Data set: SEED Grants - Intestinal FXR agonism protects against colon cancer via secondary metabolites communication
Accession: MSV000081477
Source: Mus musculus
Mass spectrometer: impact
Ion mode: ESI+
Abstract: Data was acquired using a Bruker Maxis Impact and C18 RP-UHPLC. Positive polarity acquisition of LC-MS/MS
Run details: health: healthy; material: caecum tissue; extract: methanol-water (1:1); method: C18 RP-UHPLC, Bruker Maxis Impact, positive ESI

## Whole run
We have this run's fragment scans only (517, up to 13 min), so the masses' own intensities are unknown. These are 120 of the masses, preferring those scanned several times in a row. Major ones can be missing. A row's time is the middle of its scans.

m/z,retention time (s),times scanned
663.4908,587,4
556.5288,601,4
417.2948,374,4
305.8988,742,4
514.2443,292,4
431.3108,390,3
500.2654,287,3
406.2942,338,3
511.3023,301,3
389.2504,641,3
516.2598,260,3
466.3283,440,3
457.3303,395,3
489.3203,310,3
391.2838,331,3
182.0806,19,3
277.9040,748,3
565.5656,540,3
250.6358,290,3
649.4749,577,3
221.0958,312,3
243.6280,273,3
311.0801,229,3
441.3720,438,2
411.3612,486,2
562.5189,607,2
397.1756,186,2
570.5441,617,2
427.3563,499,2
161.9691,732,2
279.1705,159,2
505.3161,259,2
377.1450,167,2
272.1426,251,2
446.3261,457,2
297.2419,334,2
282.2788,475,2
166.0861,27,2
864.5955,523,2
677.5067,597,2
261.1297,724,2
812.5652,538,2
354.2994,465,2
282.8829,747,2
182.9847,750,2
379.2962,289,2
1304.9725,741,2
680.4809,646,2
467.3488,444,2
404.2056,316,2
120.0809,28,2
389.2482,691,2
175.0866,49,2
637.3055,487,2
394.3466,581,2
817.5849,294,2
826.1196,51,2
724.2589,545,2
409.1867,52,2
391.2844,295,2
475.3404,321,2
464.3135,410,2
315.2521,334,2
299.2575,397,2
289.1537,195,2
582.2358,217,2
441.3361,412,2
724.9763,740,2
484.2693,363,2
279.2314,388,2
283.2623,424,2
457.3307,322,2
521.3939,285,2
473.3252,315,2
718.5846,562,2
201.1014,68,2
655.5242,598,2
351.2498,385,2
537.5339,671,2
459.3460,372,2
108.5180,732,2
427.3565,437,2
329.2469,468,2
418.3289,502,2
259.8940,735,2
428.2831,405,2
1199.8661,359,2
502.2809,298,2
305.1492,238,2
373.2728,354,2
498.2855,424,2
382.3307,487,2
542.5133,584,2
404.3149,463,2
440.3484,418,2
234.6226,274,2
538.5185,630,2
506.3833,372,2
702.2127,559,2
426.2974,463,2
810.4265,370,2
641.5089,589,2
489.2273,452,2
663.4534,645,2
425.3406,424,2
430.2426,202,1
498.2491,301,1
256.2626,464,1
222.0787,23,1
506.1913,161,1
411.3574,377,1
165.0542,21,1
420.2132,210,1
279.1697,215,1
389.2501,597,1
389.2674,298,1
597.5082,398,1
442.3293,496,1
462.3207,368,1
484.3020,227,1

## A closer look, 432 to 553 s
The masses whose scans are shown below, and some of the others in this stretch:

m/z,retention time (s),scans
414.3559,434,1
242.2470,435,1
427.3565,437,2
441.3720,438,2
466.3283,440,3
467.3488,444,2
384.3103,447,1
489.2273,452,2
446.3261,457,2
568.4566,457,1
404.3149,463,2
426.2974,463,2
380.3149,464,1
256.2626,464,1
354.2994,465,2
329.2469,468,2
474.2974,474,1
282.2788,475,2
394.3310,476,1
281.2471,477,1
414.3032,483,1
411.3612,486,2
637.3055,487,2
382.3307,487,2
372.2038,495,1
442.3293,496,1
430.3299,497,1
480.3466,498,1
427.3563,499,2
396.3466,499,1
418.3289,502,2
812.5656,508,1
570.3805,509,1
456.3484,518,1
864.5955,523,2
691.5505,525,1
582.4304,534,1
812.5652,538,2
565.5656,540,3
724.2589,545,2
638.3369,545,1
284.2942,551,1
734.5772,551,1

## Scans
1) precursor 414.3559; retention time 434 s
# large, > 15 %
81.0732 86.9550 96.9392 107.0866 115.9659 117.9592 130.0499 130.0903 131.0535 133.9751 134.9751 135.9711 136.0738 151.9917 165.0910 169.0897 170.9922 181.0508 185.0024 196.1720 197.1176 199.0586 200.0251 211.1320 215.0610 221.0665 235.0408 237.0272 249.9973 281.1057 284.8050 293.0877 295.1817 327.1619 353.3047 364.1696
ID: Tentative composition C24H48NO4+. This scan alone may not settle the call. Much of the strong signal is not assigned to this ion.

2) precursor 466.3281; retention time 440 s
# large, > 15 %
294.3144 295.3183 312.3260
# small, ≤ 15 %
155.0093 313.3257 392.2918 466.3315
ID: Likely formula C23H48NO6P ([M+H]+, ion C23H49NO6P+). Estimated probability 0.98.
Peaks:
- 466.3315 = C23H49NO6P+ (precursor)
- 392.2918 = C20H43NO4P+
- 312.3260 = C20H42NO+
- 294.3144 = C20H40N+
- 155.0093 = C3H8O5P+
Chance of each structure for C23H48NO6P [M+H]+:
- CCCCCCCCC=CCCCCCCCCNCCOP(=O)(O)OCC(O)CO (in silico) 0.09
- something else 0.91

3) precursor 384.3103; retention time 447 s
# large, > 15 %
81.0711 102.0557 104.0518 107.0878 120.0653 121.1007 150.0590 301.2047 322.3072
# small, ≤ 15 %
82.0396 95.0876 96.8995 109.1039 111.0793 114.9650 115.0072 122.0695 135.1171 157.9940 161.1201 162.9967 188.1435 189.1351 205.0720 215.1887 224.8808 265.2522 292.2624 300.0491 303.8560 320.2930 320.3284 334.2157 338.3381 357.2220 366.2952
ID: Composition C22H42NO4+; not identified further. Estimated probability 1.00.
Peaks:
- 320.2930 = C21H38NO+
- 292.2624 = C19H34NO+
- 265.2522 = C18H33O+
- 188.1435 = C13H18N+
- 135.1171 = C10H15+
- 121.1007 = C9H13+
- 120.0653 = C4H10NO3+
- 111.0793 = C7H11O+
- 102.0557 = C4H8NO2+

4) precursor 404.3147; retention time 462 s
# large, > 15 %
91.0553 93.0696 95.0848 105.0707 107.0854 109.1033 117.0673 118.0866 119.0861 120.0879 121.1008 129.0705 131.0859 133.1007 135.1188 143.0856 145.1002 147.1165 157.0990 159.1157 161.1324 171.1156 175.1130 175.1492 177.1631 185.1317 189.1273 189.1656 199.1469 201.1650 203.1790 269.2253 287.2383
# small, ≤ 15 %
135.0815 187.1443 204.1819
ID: Likely formula C25H41NO3 ([M+H]+, ion C25H42NO3+). Estimated probability 0.97.
Peaks:
- 269.2253 = C20H29+
- 203.1790 = C15H23+
- 199.1469 = C15H19+
- 189.1273 = C13H17O+
- 185.1317 = C14H17+
- 177.1631 = C13H21+
- 171.1156 = C13H15+
- 161.1324 = C12H17+
- 159.1157 = C12H15+
- 147.1165 = C11H15+
- 145.1002 = C11H13+
- 143.0856 = C11H11+
- 133.1007 = C10H13+
- 131.0859 = C10H11+
- 129.0705 = C10H9+
- 121.1008 = C9H13+
- 119.0861 = C9H11+
- 118.0866 = C5H12NO2+
- 107.0854 = C8H11+
- 95.0848 = C7H11+
- 93.0696 = C7H9+

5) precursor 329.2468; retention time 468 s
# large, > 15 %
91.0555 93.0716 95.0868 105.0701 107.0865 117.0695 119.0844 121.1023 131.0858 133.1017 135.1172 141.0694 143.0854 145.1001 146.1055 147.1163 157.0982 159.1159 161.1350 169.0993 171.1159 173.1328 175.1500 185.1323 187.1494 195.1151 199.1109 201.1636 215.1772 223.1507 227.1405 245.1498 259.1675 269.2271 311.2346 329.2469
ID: Composition C22H33O2+; not identified further. Estimated probability 1.00.
Peaks:
- 329.2469 = C22H33O2+ (precursor)
- 269.2271 = C20H29+
- 201.1636 = C15H21+
- 199.1109 = C14H15O+
- 185.1323 = C14H17+
- 173.1328 = C13H17+
- 171.1159 = C13H15+
- 159.1159 = C12H15+
- 147.1163 = C11H15+
- 145.1001 = C11H13+
- 143.0854 = C11H11+
- 141.0694 = C11H9+
- 135.1172 = C10H15+
- 133.1017 = C10H13+
- 131.0858 = C10H11+
- 119.0844 = C9H11+
- 117.0695 = C9H9+
- 105.0701 = C8H9+

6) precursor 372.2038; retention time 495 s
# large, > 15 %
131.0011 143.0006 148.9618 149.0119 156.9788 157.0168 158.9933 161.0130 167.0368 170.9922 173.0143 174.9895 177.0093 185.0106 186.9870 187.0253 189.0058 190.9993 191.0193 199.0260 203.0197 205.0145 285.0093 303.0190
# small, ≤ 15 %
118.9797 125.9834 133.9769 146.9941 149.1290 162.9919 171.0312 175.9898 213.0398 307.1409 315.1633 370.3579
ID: Ranked ion formulas (unconfirmed): C17H31N3O4P+, score 0.11.

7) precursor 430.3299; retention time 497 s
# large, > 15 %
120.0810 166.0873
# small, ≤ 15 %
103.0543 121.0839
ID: Likely formula C27H43NO3 ([M+H]+, ion C27H44NO3+). Estimated probability 1.00.
Peaks:
- 120.0810 = C8H10N+
- 103.0543 = C8H7+

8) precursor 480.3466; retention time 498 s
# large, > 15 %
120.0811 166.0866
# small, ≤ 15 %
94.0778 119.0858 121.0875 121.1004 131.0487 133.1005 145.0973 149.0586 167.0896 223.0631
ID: Composition C31H46NO3+; not identified further. Estimated probability 1.00.
Peaks:
- 166.0866 = C9H12NO2+
- 149.0586 = C9H9O2+
- 133.1005 = C10H13+
- 131.0487 = C9H7O+
- 121.1004 = C9H13+
- 120.0811 = C8H10N+
- 119.0858 = C9H11+

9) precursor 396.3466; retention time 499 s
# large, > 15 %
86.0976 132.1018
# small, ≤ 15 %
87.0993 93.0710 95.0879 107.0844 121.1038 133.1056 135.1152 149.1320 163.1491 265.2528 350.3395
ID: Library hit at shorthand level: FA 18:1 amide of leucine | C24H45NO3 | [M+H]+. The chain is known only by its carbons and double bonds.
Peaks:
- 265.2528 = C18H33O+
- 149.1320 = C11H17+
- 132.1018 = C6H14NO2+
- 107.0844 = C8H11+

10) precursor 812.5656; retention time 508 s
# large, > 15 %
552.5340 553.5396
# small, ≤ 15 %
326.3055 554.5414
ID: Likely formula C41H82NO12P ([M+H]+, ion C41H83NO12P+). Estimated probability 0.85.
Peaks:
- 552.5340 = C35H70NO3+
- 326.3055 = C20H40NO2+

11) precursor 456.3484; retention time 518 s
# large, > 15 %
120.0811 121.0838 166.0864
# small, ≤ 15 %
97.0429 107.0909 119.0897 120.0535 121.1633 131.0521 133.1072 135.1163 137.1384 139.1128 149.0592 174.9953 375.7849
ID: Likely formula C29H45NO3 ([M+H]+, ion C29H46NO3+). This scan alone may not settle the call. Estimated probability 0.75.
Peaks:
- 166.0864 = C9H12NO2+
- 149.0592 = C9H9O2+
- 135.1163 = C10H15+
- 120.0811 = C8H10N+

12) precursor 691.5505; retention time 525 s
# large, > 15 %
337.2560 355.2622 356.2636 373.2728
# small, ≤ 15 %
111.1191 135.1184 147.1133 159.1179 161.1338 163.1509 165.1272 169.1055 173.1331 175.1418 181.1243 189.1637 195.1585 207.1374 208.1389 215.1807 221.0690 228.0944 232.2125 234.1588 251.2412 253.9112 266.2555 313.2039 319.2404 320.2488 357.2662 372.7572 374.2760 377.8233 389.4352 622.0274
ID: Tentative composition C42H75O7+. This scan alone may not settle the call. Estimated probability 0.72.
Peaks:
- 373.2728 = C24H37O3+
- 355.2622 = C24H35O2+
- 319.2404 = C24H31+
- 207.1374 = C13H19O2+
- 189.1637 = C14H21+
- 173.1331 = C13H17+
- 165.1272 = C11H17O+
Chance of each structure for C42H74O7 [M+H]+:
- CCCCCCC(O)CCCCCCCCCCC(=O)OC1CCC2(C)C(C1)CC(O)C1C2CC(O)C2(C)C(C(C)CCC(=O)O)CCC12 (in silico) 0.11
- something else 0.89

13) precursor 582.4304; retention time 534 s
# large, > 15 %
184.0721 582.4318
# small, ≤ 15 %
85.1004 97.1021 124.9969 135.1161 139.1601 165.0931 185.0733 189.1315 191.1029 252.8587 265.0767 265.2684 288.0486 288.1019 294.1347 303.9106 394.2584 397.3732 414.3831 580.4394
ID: Small ions: 135.1161 C10H15+, 85.1004 C6H13+.

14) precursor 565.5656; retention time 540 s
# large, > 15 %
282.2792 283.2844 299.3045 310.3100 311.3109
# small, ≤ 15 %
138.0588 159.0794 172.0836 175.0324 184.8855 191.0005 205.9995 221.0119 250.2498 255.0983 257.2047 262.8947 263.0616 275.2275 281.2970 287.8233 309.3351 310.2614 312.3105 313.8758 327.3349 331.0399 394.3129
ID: Likely N-[2-(hexadecanoylamino)ethyl]octadecanamide, CCCCCCCCCCCCCCCCCC(=O)NCCNC(=O)CCCCCCCCCCCCCCC or a close isomer (C36H72N2O2, [M+H]+). Estimated probability 0.74. Likely class: Fatty Acyls. This scan alone may not settle the call.
Peaks:
- 310.3100 = C20H40NO+
- 299.3045 = C18H39N2O+
- 282.2792 = C18H36NO+

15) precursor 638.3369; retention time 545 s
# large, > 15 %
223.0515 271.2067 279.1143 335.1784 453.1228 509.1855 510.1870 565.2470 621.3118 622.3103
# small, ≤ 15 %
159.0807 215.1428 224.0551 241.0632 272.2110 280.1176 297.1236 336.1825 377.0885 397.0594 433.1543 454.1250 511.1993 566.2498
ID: Composition C33H54NO7P2+; not identified further. Estimated probability 0.90.
Peaks:
- 621.3118 = C33H51O7P2+
- 565.2470 = C29H43O7P2+
- 511.1993 = C25H37O7P2+
- 509.1855 = C25H35O7P2+
- 453.1228 = C21H27O7P2+
- 433.1543 = C19H31O7P2+
- 397.0594 = C17H19O7P2+
- 335.1784 = C26H23+
- 297.1236 = C15H22O4P+
- 279.1143 = C15H20O3P+
- 223.0515 = C11H12O3P+
- 215.1428 = C15H19O+
- 159.0807 = C11H11O+

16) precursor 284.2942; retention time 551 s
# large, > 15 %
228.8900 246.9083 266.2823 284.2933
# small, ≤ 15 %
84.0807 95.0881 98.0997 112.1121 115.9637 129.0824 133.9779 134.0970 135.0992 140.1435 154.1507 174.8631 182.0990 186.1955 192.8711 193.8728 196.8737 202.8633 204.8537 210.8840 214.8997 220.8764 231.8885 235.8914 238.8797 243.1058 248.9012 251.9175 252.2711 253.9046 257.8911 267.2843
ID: Composition C18H38NO+; not identified further.

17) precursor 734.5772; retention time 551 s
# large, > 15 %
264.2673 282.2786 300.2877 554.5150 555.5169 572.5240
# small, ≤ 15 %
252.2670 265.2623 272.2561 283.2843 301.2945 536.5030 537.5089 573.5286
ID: Likely formula C40H79NO10 ([M+H]+, ion C40H80NO10+). Estimated probability 0.95. Likely class: Sphingolipids.
Peaks:
- 572.5240 = C34H70NO5+
- 554.5150 = C34H68NO4+
- 536.5030 = C34H66NO3+
- 282.2786 = C18H36NO+
- 264.2673 = C18H34N+

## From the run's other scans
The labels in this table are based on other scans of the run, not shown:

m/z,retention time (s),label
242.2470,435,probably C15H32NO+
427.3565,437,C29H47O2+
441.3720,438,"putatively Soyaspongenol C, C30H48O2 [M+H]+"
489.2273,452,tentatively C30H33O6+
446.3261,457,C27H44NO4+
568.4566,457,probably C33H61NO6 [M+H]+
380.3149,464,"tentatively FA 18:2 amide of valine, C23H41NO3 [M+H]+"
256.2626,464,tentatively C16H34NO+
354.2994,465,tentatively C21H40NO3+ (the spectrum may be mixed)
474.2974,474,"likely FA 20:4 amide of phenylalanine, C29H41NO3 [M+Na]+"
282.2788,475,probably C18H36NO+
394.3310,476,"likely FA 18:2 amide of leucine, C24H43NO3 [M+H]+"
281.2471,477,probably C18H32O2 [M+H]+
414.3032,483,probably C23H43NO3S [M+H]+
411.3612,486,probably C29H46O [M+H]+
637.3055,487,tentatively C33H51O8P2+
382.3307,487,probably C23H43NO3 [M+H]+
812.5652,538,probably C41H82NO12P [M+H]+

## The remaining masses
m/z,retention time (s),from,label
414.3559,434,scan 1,tentatively C24H48NO4+ (the spectrum may be mixed)
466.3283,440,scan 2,probably C23H48NO6P [M+H]+
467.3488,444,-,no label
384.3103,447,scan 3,C22H42NO4+
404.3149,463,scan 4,probably C25H41NO3 [M+H]+
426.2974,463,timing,probably [M+Na]+ of the molecule that gives 404.3149 (C25H41NO3)
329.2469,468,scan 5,C22H33O2+
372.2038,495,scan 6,no label
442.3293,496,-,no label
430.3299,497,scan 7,probably C27H43NO3 [M+H]+
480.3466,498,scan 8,C31H46NO3+
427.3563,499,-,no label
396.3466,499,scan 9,"putatively FA 18:1 amide of leucine, C24H45NO3 [M+H]+"
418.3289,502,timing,probably [M+Na]+ of the molecule that gives 396.3466 (putatively FA 18:1 amide of leucine)
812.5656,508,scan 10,probably C41H82NO12P [M+H]+
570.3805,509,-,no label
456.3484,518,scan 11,probably C29H45NO3 [M+H]+
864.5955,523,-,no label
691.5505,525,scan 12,tentatively C42H75O7+
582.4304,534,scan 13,no label
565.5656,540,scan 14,"likely N-[2-(hexadecanoylamino)ethyl]octadecanamide or an isomer, C36H72N2O2 [M+H]+, usually a lab contaminant"
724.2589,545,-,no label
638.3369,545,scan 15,C33H54NO7P2+
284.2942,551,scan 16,probably C18H38NO+
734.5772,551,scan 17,probably C40H79NO10 [M+H]+

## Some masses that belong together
- At 463 s, 2 masses probably come from one molecule, C25H41NO3: 404.3149 [M+H]+ and 426.2974 [M+Na]+.
- At 499 s, 2 masses probably come from one molecule, putatively FA 18:1 amide of leucine (C24H45NO3): 396.3466 [M+H]+ and 418.3289 [M+Na]+.